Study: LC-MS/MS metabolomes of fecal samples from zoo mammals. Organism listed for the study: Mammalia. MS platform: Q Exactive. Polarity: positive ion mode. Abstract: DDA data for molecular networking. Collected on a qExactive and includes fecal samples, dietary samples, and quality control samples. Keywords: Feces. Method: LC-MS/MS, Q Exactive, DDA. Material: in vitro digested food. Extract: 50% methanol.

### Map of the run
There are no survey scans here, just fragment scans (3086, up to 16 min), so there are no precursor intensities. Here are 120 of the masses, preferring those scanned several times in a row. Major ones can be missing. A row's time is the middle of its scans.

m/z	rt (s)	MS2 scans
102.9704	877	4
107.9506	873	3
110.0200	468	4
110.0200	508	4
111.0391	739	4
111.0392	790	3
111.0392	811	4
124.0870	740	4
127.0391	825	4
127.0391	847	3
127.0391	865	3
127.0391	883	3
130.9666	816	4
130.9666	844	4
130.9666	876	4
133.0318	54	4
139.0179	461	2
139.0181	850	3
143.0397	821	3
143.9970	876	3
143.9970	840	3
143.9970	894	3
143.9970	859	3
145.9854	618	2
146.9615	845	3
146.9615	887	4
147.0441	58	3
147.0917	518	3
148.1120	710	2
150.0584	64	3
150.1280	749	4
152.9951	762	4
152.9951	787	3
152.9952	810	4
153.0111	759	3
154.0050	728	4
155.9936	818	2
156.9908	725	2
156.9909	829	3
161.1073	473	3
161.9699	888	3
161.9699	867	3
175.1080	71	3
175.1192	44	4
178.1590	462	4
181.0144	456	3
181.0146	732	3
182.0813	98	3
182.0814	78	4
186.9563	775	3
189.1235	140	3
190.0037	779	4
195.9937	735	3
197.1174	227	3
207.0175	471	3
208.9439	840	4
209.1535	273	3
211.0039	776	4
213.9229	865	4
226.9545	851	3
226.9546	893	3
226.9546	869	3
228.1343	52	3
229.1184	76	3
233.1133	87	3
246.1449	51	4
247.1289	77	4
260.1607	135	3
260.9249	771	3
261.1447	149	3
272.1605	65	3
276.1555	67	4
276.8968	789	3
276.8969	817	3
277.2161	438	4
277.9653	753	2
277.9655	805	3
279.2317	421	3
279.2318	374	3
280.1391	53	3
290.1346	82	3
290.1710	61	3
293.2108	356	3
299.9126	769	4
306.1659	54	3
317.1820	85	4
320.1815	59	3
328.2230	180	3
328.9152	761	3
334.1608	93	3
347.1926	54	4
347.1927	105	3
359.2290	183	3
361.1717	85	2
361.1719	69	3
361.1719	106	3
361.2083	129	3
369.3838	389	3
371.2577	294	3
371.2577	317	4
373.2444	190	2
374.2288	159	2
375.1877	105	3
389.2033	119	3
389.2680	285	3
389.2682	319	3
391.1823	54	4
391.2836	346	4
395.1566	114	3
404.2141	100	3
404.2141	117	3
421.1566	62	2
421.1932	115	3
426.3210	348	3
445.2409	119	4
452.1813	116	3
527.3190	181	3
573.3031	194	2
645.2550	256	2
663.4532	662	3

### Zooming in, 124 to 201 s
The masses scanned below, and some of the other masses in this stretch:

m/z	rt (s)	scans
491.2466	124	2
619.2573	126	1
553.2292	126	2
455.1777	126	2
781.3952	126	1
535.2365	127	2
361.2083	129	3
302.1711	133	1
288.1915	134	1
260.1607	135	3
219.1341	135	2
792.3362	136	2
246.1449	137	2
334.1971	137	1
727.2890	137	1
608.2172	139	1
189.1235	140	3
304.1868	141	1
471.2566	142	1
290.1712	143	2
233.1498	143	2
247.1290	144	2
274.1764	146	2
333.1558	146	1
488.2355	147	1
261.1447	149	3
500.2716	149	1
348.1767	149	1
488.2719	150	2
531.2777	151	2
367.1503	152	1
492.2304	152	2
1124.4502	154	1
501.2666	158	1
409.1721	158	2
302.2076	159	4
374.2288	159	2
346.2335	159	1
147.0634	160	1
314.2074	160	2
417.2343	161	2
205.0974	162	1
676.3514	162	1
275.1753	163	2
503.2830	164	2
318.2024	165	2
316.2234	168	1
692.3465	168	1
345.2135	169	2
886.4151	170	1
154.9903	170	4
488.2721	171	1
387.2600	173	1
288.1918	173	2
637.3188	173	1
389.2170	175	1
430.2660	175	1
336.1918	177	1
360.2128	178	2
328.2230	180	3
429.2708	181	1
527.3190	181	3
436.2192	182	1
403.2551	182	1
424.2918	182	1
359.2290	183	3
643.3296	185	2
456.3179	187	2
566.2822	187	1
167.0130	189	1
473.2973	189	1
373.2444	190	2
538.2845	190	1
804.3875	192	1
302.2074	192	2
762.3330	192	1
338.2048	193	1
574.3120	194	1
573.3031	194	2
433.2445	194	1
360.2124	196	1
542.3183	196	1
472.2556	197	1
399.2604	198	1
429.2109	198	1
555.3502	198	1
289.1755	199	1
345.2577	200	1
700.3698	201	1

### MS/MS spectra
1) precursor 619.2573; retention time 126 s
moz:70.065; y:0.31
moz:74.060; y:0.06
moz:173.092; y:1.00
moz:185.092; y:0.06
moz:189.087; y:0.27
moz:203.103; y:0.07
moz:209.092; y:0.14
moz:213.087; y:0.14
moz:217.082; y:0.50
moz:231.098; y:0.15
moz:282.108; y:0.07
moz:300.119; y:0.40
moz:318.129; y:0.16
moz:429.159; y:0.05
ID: Likely formula C24H38N6O13 ([M+H]+, ion C24H39N6O13+). This scan alone may not settle the call.
Candidates for C24H38N6O13 [M+H]+, with the chance of each: CC(O)C(NC(=O)C(N)CCC(=O)O)C(=O)NC(CCC(=O)O)C(=O)N1CCCC1C(=O)NCC(=O)NC(CO)C(=O)O (in silico), p=0.11; other, p=0.89
Fragment ions: 70.065 = C4H8N+; 74.060 = C3H8NO+; 173.092 = C7H13N2O3+; 185.092 = C8H13N2O3+; 189.087 = C7H13N2O4+; 203.103 = C8H15N2O4+; 209.092 = C10H13N2O3+; 213.087 = C9H13N2O4+; 217.082 = C8H13N2O5+; 231.098 = C9H15N2O5+; 282.108 = C12H16N3O5+; 300.119 = C12H18N3O6+; 318.129 = C12H20N3O7+; 429.159 = C16H29O13+

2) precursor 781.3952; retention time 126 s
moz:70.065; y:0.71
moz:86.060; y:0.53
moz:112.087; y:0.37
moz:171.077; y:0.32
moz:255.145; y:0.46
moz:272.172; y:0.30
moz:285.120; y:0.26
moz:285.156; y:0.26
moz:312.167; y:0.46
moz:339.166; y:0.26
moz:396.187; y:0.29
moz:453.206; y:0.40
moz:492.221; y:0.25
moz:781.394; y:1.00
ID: Small ions: 171.077 C7H11N2O3+, 112.087 C5H10N3+, 86.060 C4H8NO+, 70.065 C4H8N+. Commonly read as 70.065 (proline immonium), though other structures fit.

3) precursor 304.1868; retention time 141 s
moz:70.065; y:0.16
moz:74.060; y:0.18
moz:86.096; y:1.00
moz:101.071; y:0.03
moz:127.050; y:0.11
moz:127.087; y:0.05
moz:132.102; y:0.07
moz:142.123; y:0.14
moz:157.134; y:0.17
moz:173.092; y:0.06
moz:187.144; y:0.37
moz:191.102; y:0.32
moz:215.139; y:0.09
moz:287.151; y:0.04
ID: Likely formula C13H25N3O5 ([M+H]+, ion C13H26N3O5+).
Candidates for C13H25N3O5 [M+H]+, with the chance of each: Ile-Thr-Ala, CCC(C)C(N)C(=O)NC(C(=O)NC(C)C(=O)O)C(C)O, p=0.45; Leu-Thr-Ala, CC(C)CC(N)C(=O)NC(C(=O)NC(C)C(=O)O)C(C)O, p=0.06; other, p=0.49
Fragment ions: 70.065 = C4H8N+; 74.060 = C3H8NO+; 86.096 = C5H12N+; 127.050 = C5H7N2O2+; 127.087 = C6H11N2O+; 132.102 = C6H14NO2+; 142.123 = C8H16NO+; 157.134 = C8H17N2O+; 173.092 = C7H13N2O3+; 187.144 = C9H19N2O2+; 191.102 = C7H15N2O4+; 215.139 = C10H19N2O3+ loss of C3H7NO2

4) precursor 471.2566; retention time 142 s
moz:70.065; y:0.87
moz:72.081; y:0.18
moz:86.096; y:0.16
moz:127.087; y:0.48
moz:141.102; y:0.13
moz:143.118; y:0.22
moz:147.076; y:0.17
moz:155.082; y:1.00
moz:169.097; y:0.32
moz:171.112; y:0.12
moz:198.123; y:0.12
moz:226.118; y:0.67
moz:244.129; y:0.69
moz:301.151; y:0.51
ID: Likely formula C20H34N6O7 ([M+H]+, ion C20H35N6O7+).
Fragment ions: 70.065 = C4H8N+; 72.081 = C4H10N+; 86.096 = C5H12N+; 127.087 = C6H11N2O+; 141.102 = C7H13N2O+; 143.118 = C7H15N2O+; 147.076 = C5H11N2O3+; 155.082 = C7H11N2O2+; 169.097 = C8H13N2O2+; 171.112 = C8H15N2O2+; 198.123 = C9H16N3O2+; 226.118 = C10H16N3O3+; 244.129 = C10H18N3O4+; 301.151 = C12H21N4O5+

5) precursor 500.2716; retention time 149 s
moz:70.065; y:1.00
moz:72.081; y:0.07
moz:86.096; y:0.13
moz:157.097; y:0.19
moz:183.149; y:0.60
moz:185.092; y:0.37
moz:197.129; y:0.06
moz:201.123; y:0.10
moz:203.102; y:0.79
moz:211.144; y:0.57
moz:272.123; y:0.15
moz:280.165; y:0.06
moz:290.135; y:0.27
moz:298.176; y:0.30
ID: Likely formula C22H37N5O8 ([M+H]+, ion C22H38N5O8+). Likely class: Polypeptides.
Fragment ions: 70.065 = C4H8N+; 72.081 = C4H10N+; 86.096 = C5H12N+; 157.097 = C7H13N2O2+; 183.149 = C10H19N2O+; 185.092 = C8H13N2O3+; 197.129 = C10H17N2O2+; 201.123 = C9H17N2O3+; 203.102 = C8H15N2O4+; 211.144 = C11H19N2O2+; 280.165 = C14H22N3O3+; 290.135 = C11H20N3O6+; 298.176 = C14H24N3O4+

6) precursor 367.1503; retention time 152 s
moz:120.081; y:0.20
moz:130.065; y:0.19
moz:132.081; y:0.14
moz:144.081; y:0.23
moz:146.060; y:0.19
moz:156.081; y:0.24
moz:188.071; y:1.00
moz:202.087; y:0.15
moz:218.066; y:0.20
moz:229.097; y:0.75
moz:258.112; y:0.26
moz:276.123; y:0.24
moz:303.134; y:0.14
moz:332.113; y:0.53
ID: Formula C17H22N2O7, ion [M+H]+. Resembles 1-beta-D-Glucopyranosyl-L-tryptophan (NC(Cc1cn(C2OC(CO)C(O)C(O)C2O)c2ccccc12)C(=O)O) but not peak for peak; possibly an isomer.
Fragment ions: 130.065 = C9H8N+; 132.081 = C9H10N+; 144.081 = C10H10N+; 146.060 = C9H8NO+; 156.081 = C11H10N+; 188.071 = C11H10NO2+; 202.087 = C12H12NO2+; 218.066 = C8H12NO6+; 229.097 = C13H13N2O2+; 258.112 = C15H16NO3+; 276.123 = C15H18NO4+ loss of C2H5NO3; 303.134 = C16H19N2O4+ loss of CH2O2 + H2O; 332.113 = C17H18NO6+ loss of H2O + NH3

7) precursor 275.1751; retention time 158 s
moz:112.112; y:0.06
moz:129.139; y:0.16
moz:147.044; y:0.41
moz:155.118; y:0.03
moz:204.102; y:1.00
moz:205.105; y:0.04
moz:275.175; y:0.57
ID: Likely O=C(C=Cc1ccc(O)cc1)NCCCN1CCCC1 (C16H22N2O2, [M+H]+). Likely class: Cinnamic acids and derivatives.
Candidates for C16H22N2O2 [M+H]+, with the chance of each: O=C(C=Cc1ccc(O)cc1)NCCCN1CCCC1, p=0.72; other, p=0.28
Fragment ions: 112.112 = C7H14N+; 129.139 = C7H17N2+; 147.044 = C9H7O2+ coumaroyl acylium; 204.102 = C12H14NO2+ loss of C4H9N; 275.175 = C16H23N2O2+ (precursor)

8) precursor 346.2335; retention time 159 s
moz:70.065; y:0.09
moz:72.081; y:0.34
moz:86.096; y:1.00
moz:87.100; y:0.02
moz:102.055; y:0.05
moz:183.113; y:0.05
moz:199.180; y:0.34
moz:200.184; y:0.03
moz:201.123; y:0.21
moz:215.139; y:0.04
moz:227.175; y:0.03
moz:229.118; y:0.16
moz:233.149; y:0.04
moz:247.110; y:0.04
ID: Likely formula C16H31N3O5 ([M+H]+, ion C16H32N3O5+).
Fragment ions: 70.065 = C4H8N+; 72.081 = C4H10N+; 86.096 = C5H12N+; 102.055 = C4H8NO2+; 183.113 = C9H15N2O2+; 199.180 = C11H23N2O+; 201.123 = C9H17N2O3+; 229.118 = C10H17N2O4+

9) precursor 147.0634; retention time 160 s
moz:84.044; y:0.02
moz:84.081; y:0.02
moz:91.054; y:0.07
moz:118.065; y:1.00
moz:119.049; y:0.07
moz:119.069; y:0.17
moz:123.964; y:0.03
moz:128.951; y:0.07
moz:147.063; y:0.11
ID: Composition C9H8NO+; not identified further. What was isolated is the M+1 isotope of that ion.

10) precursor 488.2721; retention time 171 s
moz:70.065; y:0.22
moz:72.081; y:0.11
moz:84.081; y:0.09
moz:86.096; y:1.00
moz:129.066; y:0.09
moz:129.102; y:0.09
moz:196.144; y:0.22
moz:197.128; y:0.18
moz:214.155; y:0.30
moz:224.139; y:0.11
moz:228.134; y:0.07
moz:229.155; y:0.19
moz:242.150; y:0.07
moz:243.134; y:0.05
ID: Ion formula probably C21H38N5O8+. This scan alone may not settle the call.
Fragment ions: 70.065 = C4H8N+; 72.081 = C4H10N+; 84.081 = C5H10N+; 86.096 = C5H12N+; 129.066 = C5H9N2O2+; 129.102 = C6H13N2O+; 196.144 = C10H18N3O+; 197.128 = C10H17N2O2+; 214.155 = C10H20N3O2+; 224.139 = C11H18N3O2+; 228.134 = C10H18N3O3+; 229.155 = C11H21N2O3+; 242.150 = C11H20N3O3+; 243.134 = C11H19N2O4+

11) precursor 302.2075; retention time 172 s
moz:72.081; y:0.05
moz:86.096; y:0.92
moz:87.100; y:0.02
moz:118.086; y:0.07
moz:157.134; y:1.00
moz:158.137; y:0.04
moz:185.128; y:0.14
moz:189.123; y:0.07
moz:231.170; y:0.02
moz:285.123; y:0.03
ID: [M+H]+ of C14H27N3O4; a weak lead is Ala-Ile-Val, CCC(C)C(NC(=O)C(C)N)C(=O)NC(C(=O)O)C(C)C or something close to it.
Fragment ions: 72.081 = C4H10N+; 86.096 = C5H12N+; 118.086 = C5H12NO2+; 157.134 = C8H17N2O+; 185.128 = C9H17N2O2+; 189.123 = C8H17N2O3+

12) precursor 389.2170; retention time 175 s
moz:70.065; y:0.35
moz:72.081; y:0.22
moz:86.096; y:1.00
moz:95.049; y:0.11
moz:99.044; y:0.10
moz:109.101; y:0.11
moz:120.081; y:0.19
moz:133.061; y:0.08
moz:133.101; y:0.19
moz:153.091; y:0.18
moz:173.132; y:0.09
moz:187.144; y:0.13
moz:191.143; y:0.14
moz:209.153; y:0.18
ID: Losses from the precursor: C6H12O6 to 209.153. Small ions: 173.132 C13H17+, 153.091 C9H13O2+, 133.101 C10H13+, 120.081 C8H10N+, 109.101 C8H13+, 99.044 C5H7O2+, 95.049 C6H7O+, 86.096 C5H12N+, 72.081 C4H10N+, 70.065 C4H8N+. Commonly read as 120.081 (phenylalanine immonium), 86.096 (leucine or isoleucine immonium), 70.065 (proline immonium), though other structures fit.

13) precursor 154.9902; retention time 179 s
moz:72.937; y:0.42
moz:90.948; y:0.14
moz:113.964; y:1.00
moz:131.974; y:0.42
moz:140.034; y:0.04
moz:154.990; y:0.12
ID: Likely inorganic or metal-containing ion.

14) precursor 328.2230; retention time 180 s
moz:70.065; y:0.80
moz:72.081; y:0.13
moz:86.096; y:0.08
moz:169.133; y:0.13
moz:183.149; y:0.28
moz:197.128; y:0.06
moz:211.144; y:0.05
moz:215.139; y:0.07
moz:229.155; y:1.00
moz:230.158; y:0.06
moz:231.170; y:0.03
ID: [M+H]+ of C16H29N3O4; a weak lead is Diprotin B, CC(C)CC(NC(=O)C1CCCN1C(=O)C(N)C(C)C)C(=O)O or something close to it. Likely class: Carboxylic acids and derivatives.
Candidates for C16H29N3O4 [M+H]+, with the chance of each: Diprotin B, CC(C)CC(NC(=O)C1CCCN1C(=O)C(N)C(C)C)C(=O)O, p=0.30; CCC(C)C(NC(=O)C1CCCN1C(=O)C(N)C(C)C)C(=O)O, p=0.11; other, p=0.59
Fragment ions: 70.065 = C4H8N+; 72.081 = C4H10N+; 86.096 = C5H12N+; 169.133 = C9H17N2O+; 183.149 = C10H19N2O+; 197.128 = C10H17N2O2+; 211.144 = C11H19N2O2+; 215.139 = C10H19N2O3+; 229.155 = C11H21N2O3+ loss of C5H9NO

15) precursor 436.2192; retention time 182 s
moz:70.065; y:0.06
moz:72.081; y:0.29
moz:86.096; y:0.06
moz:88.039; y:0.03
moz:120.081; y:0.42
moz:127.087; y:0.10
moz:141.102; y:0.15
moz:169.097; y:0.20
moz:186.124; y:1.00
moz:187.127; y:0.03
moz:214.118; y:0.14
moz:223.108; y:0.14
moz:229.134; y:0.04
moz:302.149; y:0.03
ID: Likely formula C20H29N5O6 ([M+H]+, ion C20H30N5O6+).
Candidates for C20H29N5O6 [M+H]+, with the chance of each: CC(C)C(NC(=O)C(N)CC(N)=O)C(=O)NC(Cc1ccccc1)C(=O)NCC(=O)O (in silico), p=0.21; other, p=0.79
Fragment ions: 70.065 = C4H8N+; 72.081 = C4H10N+; 86.096 = C5H12N+; 120.081 = C8H10N+; 127.087 = C6H11N2O+; 141.102 = C7H13N2O+; 169.097 = C8H13N2O2+; 186.124 = C8H16N3O2+; 214.118 = C9H16N3O3+; 223.108 = C11H15N2O3+

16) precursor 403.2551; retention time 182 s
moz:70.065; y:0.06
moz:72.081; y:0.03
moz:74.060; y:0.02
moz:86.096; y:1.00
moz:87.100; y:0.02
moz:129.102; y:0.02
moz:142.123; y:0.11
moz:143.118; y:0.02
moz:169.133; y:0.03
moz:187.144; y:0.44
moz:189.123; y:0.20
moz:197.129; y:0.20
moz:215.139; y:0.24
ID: Likely formula C18H34N4O6 ([M+H]+, ion C18H35N4O6+).
Fragment ions: 70.065 = C4H8N+; 86.096 = C5H12N+; 142.123 = C8H16NO+; 187.144 = C9H19N2O2+; 189.123 = C8H17N2O3+; 197.129 = C10H17N2O2+; 215.139 = C10H19N2O3+

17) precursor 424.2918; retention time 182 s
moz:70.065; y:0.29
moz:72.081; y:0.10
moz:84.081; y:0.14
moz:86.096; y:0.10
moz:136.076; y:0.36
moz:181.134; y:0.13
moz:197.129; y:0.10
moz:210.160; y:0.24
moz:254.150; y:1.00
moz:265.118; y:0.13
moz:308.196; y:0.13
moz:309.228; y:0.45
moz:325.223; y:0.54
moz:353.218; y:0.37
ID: Ion formula probably C21H38N5O4+.
Fragment ions: 70.065 = C4H8N+; 72.081 = C4H10N+; 84.081 = C5H10N+; 86.096 = C5H12N+; 136.076 = C8H10NO+; 181.134 = C10H17N2O+; 197.129 = C10H17N2O2+; 210.160 = C11H20N3O+; 254.150 = C12H20N3O3+; 265.118 = C13H17N2O4+; 308.196 = C16H26N3O3+; 309.228 = C16H29N4O2+; 325.223 = C16H29N4O3+ loss of C5H9NO; 353.218 = C17H29N4O4+ loss of C4H9N

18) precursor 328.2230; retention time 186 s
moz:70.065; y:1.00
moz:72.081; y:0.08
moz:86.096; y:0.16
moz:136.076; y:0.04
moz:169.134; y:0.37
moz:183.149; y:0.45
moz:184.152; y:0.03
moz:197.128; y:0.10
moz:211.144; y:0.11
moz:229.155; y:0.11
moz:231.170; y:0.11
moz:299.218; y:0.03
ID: [M+H]+ of C16H29N3O4; a weak lead is Diprotin B, CC(C)CC(NC(=O)C1CCCN1C(=O)C(N)C(C)C)C(=O)O or something close to it. Likely class: Carboxylic acids and derivatives.
Candidates for C16H29N3O4 [M+H]+, with the chance of each: Diprotin B, CC(C)CC(NC(=O)C1CCCN1C(=O)C(N)C(C)C)C(=O)O, p=0.30; CCC(C)C(NC(=O)C1CCCN1C(=O)C(N)C(C)C)C(=O)O, p=0.11; other, p=0.59
Fragment ions: 70.065 = C4H8N+; 72.081 = C4H10N+; 86.096 = C5H12N+; 169.134 = C9H17N2O+; 183.149 = C10H19N2O+; 197.128 = C10H17N2O2+; 211.144 = C11H19N2O2+; 229.155 = C11H21N2O3+ loss of C5H9NO; 231.170 = C11H23N2O3+ loss of C5H7NO

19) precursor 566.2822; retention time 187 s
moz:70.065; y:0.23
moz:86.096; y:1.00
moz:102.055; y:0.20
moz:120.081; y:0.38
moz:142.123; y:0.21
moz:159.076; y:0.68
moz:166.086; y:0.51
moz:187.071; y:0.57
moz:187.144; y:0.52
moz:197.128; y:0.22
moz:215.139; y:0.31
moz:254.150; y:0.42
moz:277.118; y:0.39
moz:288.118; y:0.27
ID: Likely formula C26H39N5O9 ([M+H]+, ion C26H40N5O9+).
Fragment ions: 70.065 = C4H8N+; 86.096 = C5H12N+; 102.055 = C4H8NO2+; 120.081 = C8H10N+; 142.123 = C8H16NO+; 159.076 = C6H11N2O3+; 166.086 = C9H12NO2+; 187.071 = C7H11N2O4+; 187.144 = C9H19N2O2+; 197.128 = C10H17N2O2+; 215.139 = C10H19N2O3+; 254.150 = C12H20N3O3+; 277.118 = C14H17N2O4+; 288.118 = C11H18N3O6+

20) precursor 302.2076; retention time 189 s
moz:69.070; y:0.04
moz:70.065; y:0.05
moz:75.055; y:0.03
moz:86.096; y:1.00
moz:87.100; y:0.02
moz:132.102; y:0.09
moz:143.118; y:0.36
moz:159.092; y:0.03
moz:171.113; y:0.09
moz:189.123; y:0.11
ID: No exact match. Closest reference: Leucylvaline, CC(C)CC(N)C(=O)NC(C(=O)O)C(C)C ([M+H]+ 231.1703), shifted by +71.0371 (+C3H5NO). Formula C14H27N3O4, [M+H]+. The link is tentative.
Fragment ions: 69.070 = C5H9+; 70.065 = C4H8N+; 86.096 = C5H12N+; 132.102 = C6H14NO2+; 143.118 = C7H15N2O+; 189.123 = C8H17N2O3+

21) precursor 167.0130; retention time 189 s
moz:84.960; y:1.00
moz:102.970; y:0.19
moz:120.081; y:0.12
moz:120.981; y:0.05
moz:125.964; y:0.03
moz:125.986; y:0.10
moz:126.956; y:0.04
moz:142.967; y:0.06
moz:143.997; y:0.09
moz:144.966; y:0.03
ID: Likely inorganic or metal-containing ion.

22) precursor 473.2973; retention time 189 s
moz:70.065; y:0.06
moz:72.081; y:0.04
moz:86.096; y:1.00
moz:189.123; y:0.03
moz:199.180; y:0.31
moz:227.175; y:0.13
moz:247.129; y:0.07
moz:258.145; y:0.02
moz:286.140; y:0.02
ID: Composition C22H41N4O7+; not identified further.
Fragment ions: 70.065 = C4H8N+; 86.096 = C5H12N+; 199.180 = C11H23N2O+; 227.175 = C12H23N2O2+; 247.129 = C10H19N2O5+

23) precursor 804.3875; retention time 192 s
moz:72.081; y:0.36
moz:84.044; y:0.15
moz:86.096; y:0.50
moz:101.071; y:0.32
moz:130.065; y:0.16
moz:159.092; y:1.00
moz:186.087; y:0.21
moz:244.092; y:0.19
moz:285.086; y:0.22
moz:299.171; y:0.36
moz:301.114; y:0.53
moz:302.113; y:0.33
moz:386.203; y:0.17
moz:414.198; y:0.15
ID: Likely formula C36H53N9O12 ([M+H]+, ion C36H54N9O12+).
Fragment ions: 72.081 = C4H10N+; 84.044 = C4H6NO+; 86.096 = C5H12N+; 101.071 = C4H9N2O+; 130.065 = C9H8N+; 159.092 = C10H11N2+; 186.087 = C7H12N3O3+; 244.092 = C7H12N6O4+•; 285.086 = C15H13N2O4+; 302.113 = C15H16N3O4+

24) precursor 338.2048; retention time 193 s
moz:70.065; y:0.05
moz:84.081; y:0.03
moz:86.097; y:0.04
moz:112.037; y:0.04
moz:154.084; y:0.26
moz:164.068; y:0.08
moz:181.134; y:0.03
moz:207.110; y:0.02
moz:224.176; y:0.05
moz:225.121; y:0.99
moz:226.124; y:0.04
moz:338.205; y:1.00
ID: Likely formula C15H29N3O4 ([M+Na]+, ion C15H29N3NaO4+).
Fragment ions: 70.065 = C4H8N+; 86.097 = C5H12N+; 112.037 = C3H7NNaO2+; 154.084 = C6H13NNaO2+; 164.068 = C7H11NNaO2+; 224.176 = C12H22N3O+; 225.121 = C9H18N2NaO3+; 338.205 = C15H29N3NaO4+ (precursor)

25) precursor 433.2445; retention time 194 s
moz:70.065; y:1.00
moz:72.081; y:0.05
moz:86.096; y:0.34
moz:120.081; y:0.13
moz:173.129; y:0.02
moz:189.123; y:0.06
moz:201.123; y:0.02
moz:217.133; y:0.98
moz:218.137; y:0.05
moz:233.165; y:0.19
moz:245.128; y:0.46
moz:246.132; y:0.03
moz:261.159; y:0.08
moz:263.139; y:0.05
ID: Likely formula C22H32N4O5 ([M+H]+, ion C22H33N4O5+).
Fragment ions: 70.065 = C4H8N+; 72.081 = C4H10N+; 86.096 = C5H12N+; 120.081 = C8H10N+; 189.123 = C8H17N2O3+; 217.133 = C13H17N2O+; 233.165 = C14H21N2O+; 245.128 = C14H17N2O2+; 261.159 = C15H21N2O2+; 263.139 = C14H19N2O3+

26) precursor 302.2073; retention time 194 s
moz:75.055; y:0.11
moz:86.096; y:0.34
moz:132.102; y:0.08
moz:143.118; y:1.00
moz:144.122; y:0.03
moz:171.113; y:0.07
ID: Likely formula C14H27N3O4 ([M+H]+, ion C14H28N3O4+).
Candidates for C14H27N3O4 [M+H]+, with the chance of each: Gly-Ile-Ile, CCC(C)C(NC(=O)C(NC(=O)CN)C(C)CC)C(=O)O, p=0.17; Gly-Leu-Ile, CCC(C)C(NC(=O)C(CC(C)C)NC(=O)CN)C(=O)O, p=0.05; Gly-Ile-Leu, CCC(C)C(NC(=O)CN)C(=O)NC(CC(C)C)C(=O)O, p=0.04; other, p=0.74
Fragment ions: 75.055 = C2H7N2O+; 86.096 = C5H12N+; 132.102 = C6H14NO2+; 143.118 = C7H15N2O+; 171.113 = C8H15N2O2+

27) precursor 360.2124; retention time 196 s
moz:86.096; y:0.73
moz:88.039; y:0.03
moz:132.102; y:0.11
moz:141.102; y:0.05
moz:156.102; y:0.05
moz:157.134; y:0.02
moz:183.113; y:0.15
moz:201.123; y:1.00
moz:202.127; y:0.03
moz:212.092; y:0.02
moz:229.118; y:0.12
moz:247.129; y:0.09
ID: Likely formula C16H29N3O6 ([M+H]+, ion C16H30N3O6+).
Candidates for C16H29N3O6 [M+H]+, with the chance of each: Asp-Ile-Ile, CCC(C)C(NC(=O)C(NC(=O)C(N)CC(=O)O)C(C)CC)C(=O)O, p=0.11; Asp-Leu-Ile, CCC(C)C(NC(=O)C(CC(C)C)NC(=O)C(N)CC(=O)O)C(=O)O, p=0.08; Asp-Leu-Leu, CC(C)CC(NC(=O)C(CC(C)C)NC(=O)C(N)CC(=O)O)C(=O)O, p=0.07; Asp-Ile-Leu, CCC(C)C(NC(=O)C(N)CC(=O)O)C(=O)NC(CC(C)C)C(=O)O, p=0.07; other, p=0.67
Fragment ions: 86.096 = C5H12N+; 132.102 = C6H14NO2+; 141.102 = C7H13N2O+; 156.102 = C8H14NO2+; 183.113 = C9H15N2O2+; 201.123 = C9H17N2O3+; 229.118 = C10H17N2O4+; 247.129 = C10H19N2O5+

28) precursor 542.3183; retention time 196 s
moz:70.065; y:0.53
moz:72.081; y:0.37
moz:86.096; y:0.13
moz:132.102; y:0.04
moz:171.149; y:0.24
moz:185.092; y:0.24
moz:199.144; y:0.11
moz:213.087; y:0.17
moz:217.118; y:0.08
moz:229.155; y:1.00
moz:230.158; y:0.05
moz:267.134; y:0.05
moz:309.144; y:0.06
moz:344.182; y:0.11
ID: Likely formula C25H43N5O8 ([M+H]+, ion C25H44N5O8+).
Fragment ions: 70.065 = C4H8N+; 72.081 = C4H10N+; 86.096 = C5H12N+; 132.102 = C6H14NO2+; 171.149 = C9H19N2O+; 185.092 = C8H13N2O3+; 199.144 = C10H19N2O2+; 213.087 = C9H13N2O4+; 217.118 = C9H17N2O4+; 229.155 = C11H21N2O3+; 267.134 = C13H19N2O4+; 309.144 = C15H21N2O5+; 344.182 = C15H26N3O6+

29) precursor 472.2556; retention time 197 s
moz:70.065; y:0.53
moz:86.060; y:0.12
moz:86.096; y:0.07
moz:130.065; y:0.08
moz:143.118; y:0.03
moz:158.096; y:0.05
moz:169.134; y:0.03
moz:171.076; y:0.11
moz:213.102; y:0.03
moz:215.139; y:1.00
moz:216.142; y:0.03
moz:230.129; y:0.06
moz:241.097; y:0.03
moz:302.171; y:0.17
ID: Likely formula C24H33N5O5 ([M+H]+, ion C24H34N5O5+). Likely class: Polypeptides.
Candidates for C24H33N5O5 [M+H]+, with the chance of each: CC(NC(=O)C(N)Cc1c[nH]c2ccccc12)C(=O)N1CCCC1C(=O)NC(C(=O)O)C(C)C (in silico), p=0.15; CC(N)C(=O)NC(Cc1c[nH]c2ccccc12)C(=O)N1CCCC1C(=O)NC(C(=O)O)C(C)C (in silico), p=0.03; other, p=0.82
Fragment ions: 70.065 = C4H8N+; 86.060 = C4H8NO+; 86.096 = C5H12N+; 130.065 = C9H8N+; 158.096 = C11H12N+; 171.076 = C7H11N2O3+; 215.139 = C10H19N2O3+; 230.129 = C13H16N3O+; 302.171 = C13H24N3O5+

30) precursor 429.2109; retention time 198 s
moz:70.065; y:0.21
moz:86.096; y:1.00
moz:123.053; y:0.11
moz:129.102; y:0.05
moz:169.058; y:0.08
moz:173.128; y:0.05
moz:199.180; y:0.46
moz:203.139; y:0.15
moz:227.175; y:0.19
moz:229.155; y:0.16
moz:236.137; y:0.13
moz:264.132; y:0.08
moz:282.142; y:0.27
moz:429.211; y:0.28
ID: [M+Na]+ of C20H30N4O5; a weak lead is Gln-Leu-Phe, CC(C)CC(NC(=O)C(N)CCC(N)=O)C(=O)NC(Cc1ccccc1)C(=O)O or something close to it. Another ion of the same compound would help confirm this.
Fragment ions: 70.065 = C4H8N+; 86.096 = C5H12N+; 123.053 = C4H8N2NaO+; 129.102 = C6H13N2O+; 169.058 = C5H10N2NaO3+; 173.128 = C8H17N2O2+; 199.180 = C11H23N2O+; 203.139 = C9H19N2O3+; 227.175 = C12H23N2O2+; 229.155 = C11H21N2O3+; 236.137 = C10H19N3NaO2+; 264.132 = C11H19N3NaO3+; 282.142 = C11H21N3NaO4+; 429.211 = C20H30N4NaO5+ (precursor)

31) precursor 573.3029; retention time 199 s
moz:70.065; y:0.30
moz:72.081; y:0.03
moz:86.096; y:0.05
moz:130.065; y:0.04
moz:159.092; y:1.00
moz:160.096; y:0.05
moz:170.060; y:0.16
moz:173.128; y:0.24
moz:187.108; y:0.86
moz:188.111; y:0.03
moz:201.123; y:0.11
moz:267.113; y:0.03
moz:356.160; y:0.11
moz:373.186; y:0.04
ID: Ion formula probably C28H41N6O7+.
Candidates for C28H40N6O7 [M+H]+, with the chance of each: CC(NC(=O)C1CCCN1C(=O)C(NC(=O)C(Cc1c[nH]c2ccccc12)NC(=O)C(N)C(C)O)C(C)C)C(=O)O (in silico), p=0.08; CC(C)CC(NC(=O)C(CO)NC(=O)C(N)Cc1c[nH]c2ccccc12)C(=O)NC(C)C(=O)N1CCCC1C(=O)O (in silico), p=0.03; other, p=0.89
Fragment ions: 70.065 = C4H8N+; 86.096 = C5H12N+; 130.065 = C9H8N+; 159.092 = C10H11N2+; 170.060 = C11H8NO+; 173.128 = C8H17N2O2+; 187.108 = C8H15N2O3+; 201.123 = C9H17N2O3+; 356.160 = C19H22N3O4+; 373.186 = C19H25N4O4+

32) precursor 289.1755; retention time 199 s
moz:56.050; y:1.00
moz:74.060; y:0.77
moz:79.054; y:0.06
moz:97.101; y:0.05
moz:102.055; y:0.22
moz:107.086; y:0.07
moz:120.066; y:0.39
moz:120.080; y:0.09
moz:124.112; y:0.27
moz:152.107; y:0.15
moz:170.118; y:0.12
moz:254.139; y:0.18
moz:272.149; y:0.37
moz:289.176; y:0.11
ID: Likely formula C13H24N2O5 ([M+H]+, ion C13H25N2O5+).
Fragment ions: 56.050 = C3H6N+; 74.060 = C3H8NO+; 79.054 = C6H7+; 97.101 = C7H13+; 102.055 = C4H8NO2+; 107.086 = C8H11+; 120.066 = C4H10NO3+; 120.080 = C8H10N+; 124.112 = C8H14N+; 152.107 = C9H14NO+; 170.118 = C9H16NO2+; 254.139 = C13H20NO4+ loss of H2O + NH3; 272.149 = C13H22NO5+ loss of NH3; 289.176 = C13H25N2O5+ (precursor)

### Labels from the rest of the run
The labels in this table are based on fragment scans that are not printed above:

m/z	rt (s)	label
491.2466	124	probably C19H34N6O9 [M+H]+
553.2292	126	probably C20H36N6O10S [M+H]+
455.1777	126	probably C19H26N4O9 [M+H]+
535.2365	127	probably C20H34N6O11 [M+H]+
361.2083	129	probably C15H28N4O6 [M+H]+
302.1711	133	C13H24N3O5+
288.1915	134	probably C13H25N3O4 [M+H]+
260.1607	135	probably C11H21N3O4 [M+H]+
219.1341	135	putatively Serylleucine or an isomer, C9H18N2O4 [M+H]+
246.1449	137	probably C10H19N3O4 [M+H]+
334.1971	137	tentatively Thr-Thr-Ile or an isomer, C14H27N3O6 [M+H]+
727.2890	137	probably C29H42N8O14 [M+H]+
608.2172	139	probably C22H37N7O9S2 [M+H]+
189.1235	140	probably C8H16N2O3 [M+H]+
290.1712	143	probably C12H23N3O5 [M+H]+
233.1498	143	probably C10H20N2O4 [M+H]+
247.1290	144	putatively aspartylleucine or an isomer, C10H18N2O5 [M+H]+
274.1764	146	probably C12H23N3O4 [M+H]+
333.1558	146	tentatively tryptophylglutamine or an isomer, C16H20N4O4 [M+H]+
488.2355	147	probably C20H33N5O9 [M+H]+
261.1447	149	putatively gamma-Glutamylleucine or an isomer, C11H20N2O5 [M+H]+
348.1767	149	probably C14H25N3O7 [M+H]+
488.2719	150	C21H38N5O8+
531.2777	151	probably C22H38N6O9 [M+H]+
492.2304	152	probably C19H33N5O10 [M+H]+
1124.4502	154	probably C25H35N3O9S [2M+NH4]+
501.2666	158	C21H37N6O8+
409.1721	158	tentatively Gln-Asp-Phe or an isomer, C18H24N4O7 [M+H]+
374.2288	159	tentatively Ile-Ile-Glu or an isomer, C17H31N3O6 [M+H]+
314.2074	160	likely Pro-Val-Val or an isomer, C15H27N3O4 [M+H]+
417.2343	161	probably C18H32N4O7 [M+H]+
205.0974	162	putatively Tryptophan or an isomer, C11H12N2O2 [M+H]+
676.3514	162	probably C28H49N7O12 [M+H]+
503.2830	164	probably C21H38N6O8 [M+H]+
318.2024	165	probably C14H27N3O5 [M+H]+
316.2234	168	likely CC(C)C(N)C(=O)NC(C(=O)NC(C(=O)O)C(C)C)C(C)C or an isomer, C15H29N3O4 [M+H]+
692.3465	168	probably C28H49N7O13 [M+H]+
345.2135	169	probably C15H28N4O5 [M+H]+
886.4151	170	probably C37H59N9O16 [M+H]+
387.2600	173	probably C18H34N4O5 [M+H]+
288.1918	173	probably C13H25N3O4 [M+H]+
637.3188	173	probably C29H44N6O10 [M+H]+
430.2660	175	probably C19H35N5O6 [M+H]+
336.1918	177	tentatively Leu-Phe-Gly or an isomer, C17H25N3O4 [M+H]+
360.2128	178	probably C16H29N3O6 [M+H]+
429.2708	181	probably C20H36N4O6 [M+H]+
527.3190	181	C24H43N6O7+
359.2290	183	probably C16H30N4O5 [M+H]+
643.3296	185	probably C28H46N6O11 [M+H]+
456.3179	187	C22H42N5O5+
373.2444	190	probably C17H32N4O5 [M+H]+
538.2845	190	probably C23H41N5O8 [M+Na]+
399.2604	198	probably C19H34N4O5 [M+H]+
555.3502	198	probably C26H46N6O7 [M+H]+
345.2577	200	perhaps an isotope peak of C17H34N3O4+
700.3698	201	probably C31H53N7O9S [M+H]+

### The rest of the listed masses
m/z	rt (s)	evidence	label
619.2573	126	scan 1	probably C24H38N6O13 [M+H]+
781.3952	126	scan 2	unassigned
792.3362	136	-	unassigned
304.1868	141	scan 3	probably C13H25N3O5 [M+H]+
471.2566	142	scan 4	probably C20H34N6O7 [M+H]+
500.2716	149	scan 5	probably C22H37N5O8 [M+H]+
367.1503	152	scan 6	tentatively 1-beta-D-Glucopyranosyl-L-tryptophan or an isomer, C17H22N2O7 [M+H]+
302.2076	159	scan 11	tentatively Ala-Ile-Val or an isomer, C14H27N3O4 [M+H]+
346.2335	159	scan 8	probably C16H31N3O5 [M+H]+
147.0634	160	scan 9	perhaps an isotope peak of C9H8NO+
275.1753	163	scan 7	likely O=C(C=Cc1ccc(O)cc1)NCCCN1CCCC1, C16H22N2O2 [M+H]+
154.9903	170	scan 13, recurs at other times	probably an inorganic or metal-containing ion (perhaps background, or a peak's tail)
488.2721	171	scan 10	tentatively C21H38N5O8+
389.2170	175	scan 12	unassigned
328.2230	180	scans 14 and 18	tentatively Diprotin B or an isomer, C16H29N3O4 [M+H]+
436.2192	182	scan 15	probably C20H29N5O6 [M+H]+
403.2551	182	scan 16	probably C18H34N4O6 [M+H]+
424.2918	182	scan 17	tentatively C21H38N5O4+
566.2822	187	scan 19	probably C26H39N5O9 [M+H]+
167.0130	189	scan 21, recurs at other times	probably an inorganic or metal-containing ion (perhaps background, or a peak's tail)
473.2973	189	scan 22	C22H41N4O7+
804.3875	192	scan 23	probably C36H53N9O12 [M+H]+
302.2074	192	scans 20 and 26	probably C14H27N3O4 [M+H]+
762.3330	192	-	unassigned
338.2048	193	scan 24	probably C15H29N3O4 [M+Na]+
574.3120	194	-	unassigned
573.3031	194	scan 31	tentatively C28H41N6O7+
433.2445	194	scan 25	probably C22H32N4O5 [M+H]+
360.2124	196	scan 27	probably C16H29N3O6 [M+H]+
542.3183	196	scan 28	probably C25H43N5O8 [M+H]+
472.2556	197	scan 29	probably C24H33N5O5 [M+H]+
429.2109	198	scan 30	tentatively Gln-Leu-Phe or an isomer, C20H30N4O5 [M+Na]+
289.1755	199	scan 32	probably C13H24N2O5 [M+H]+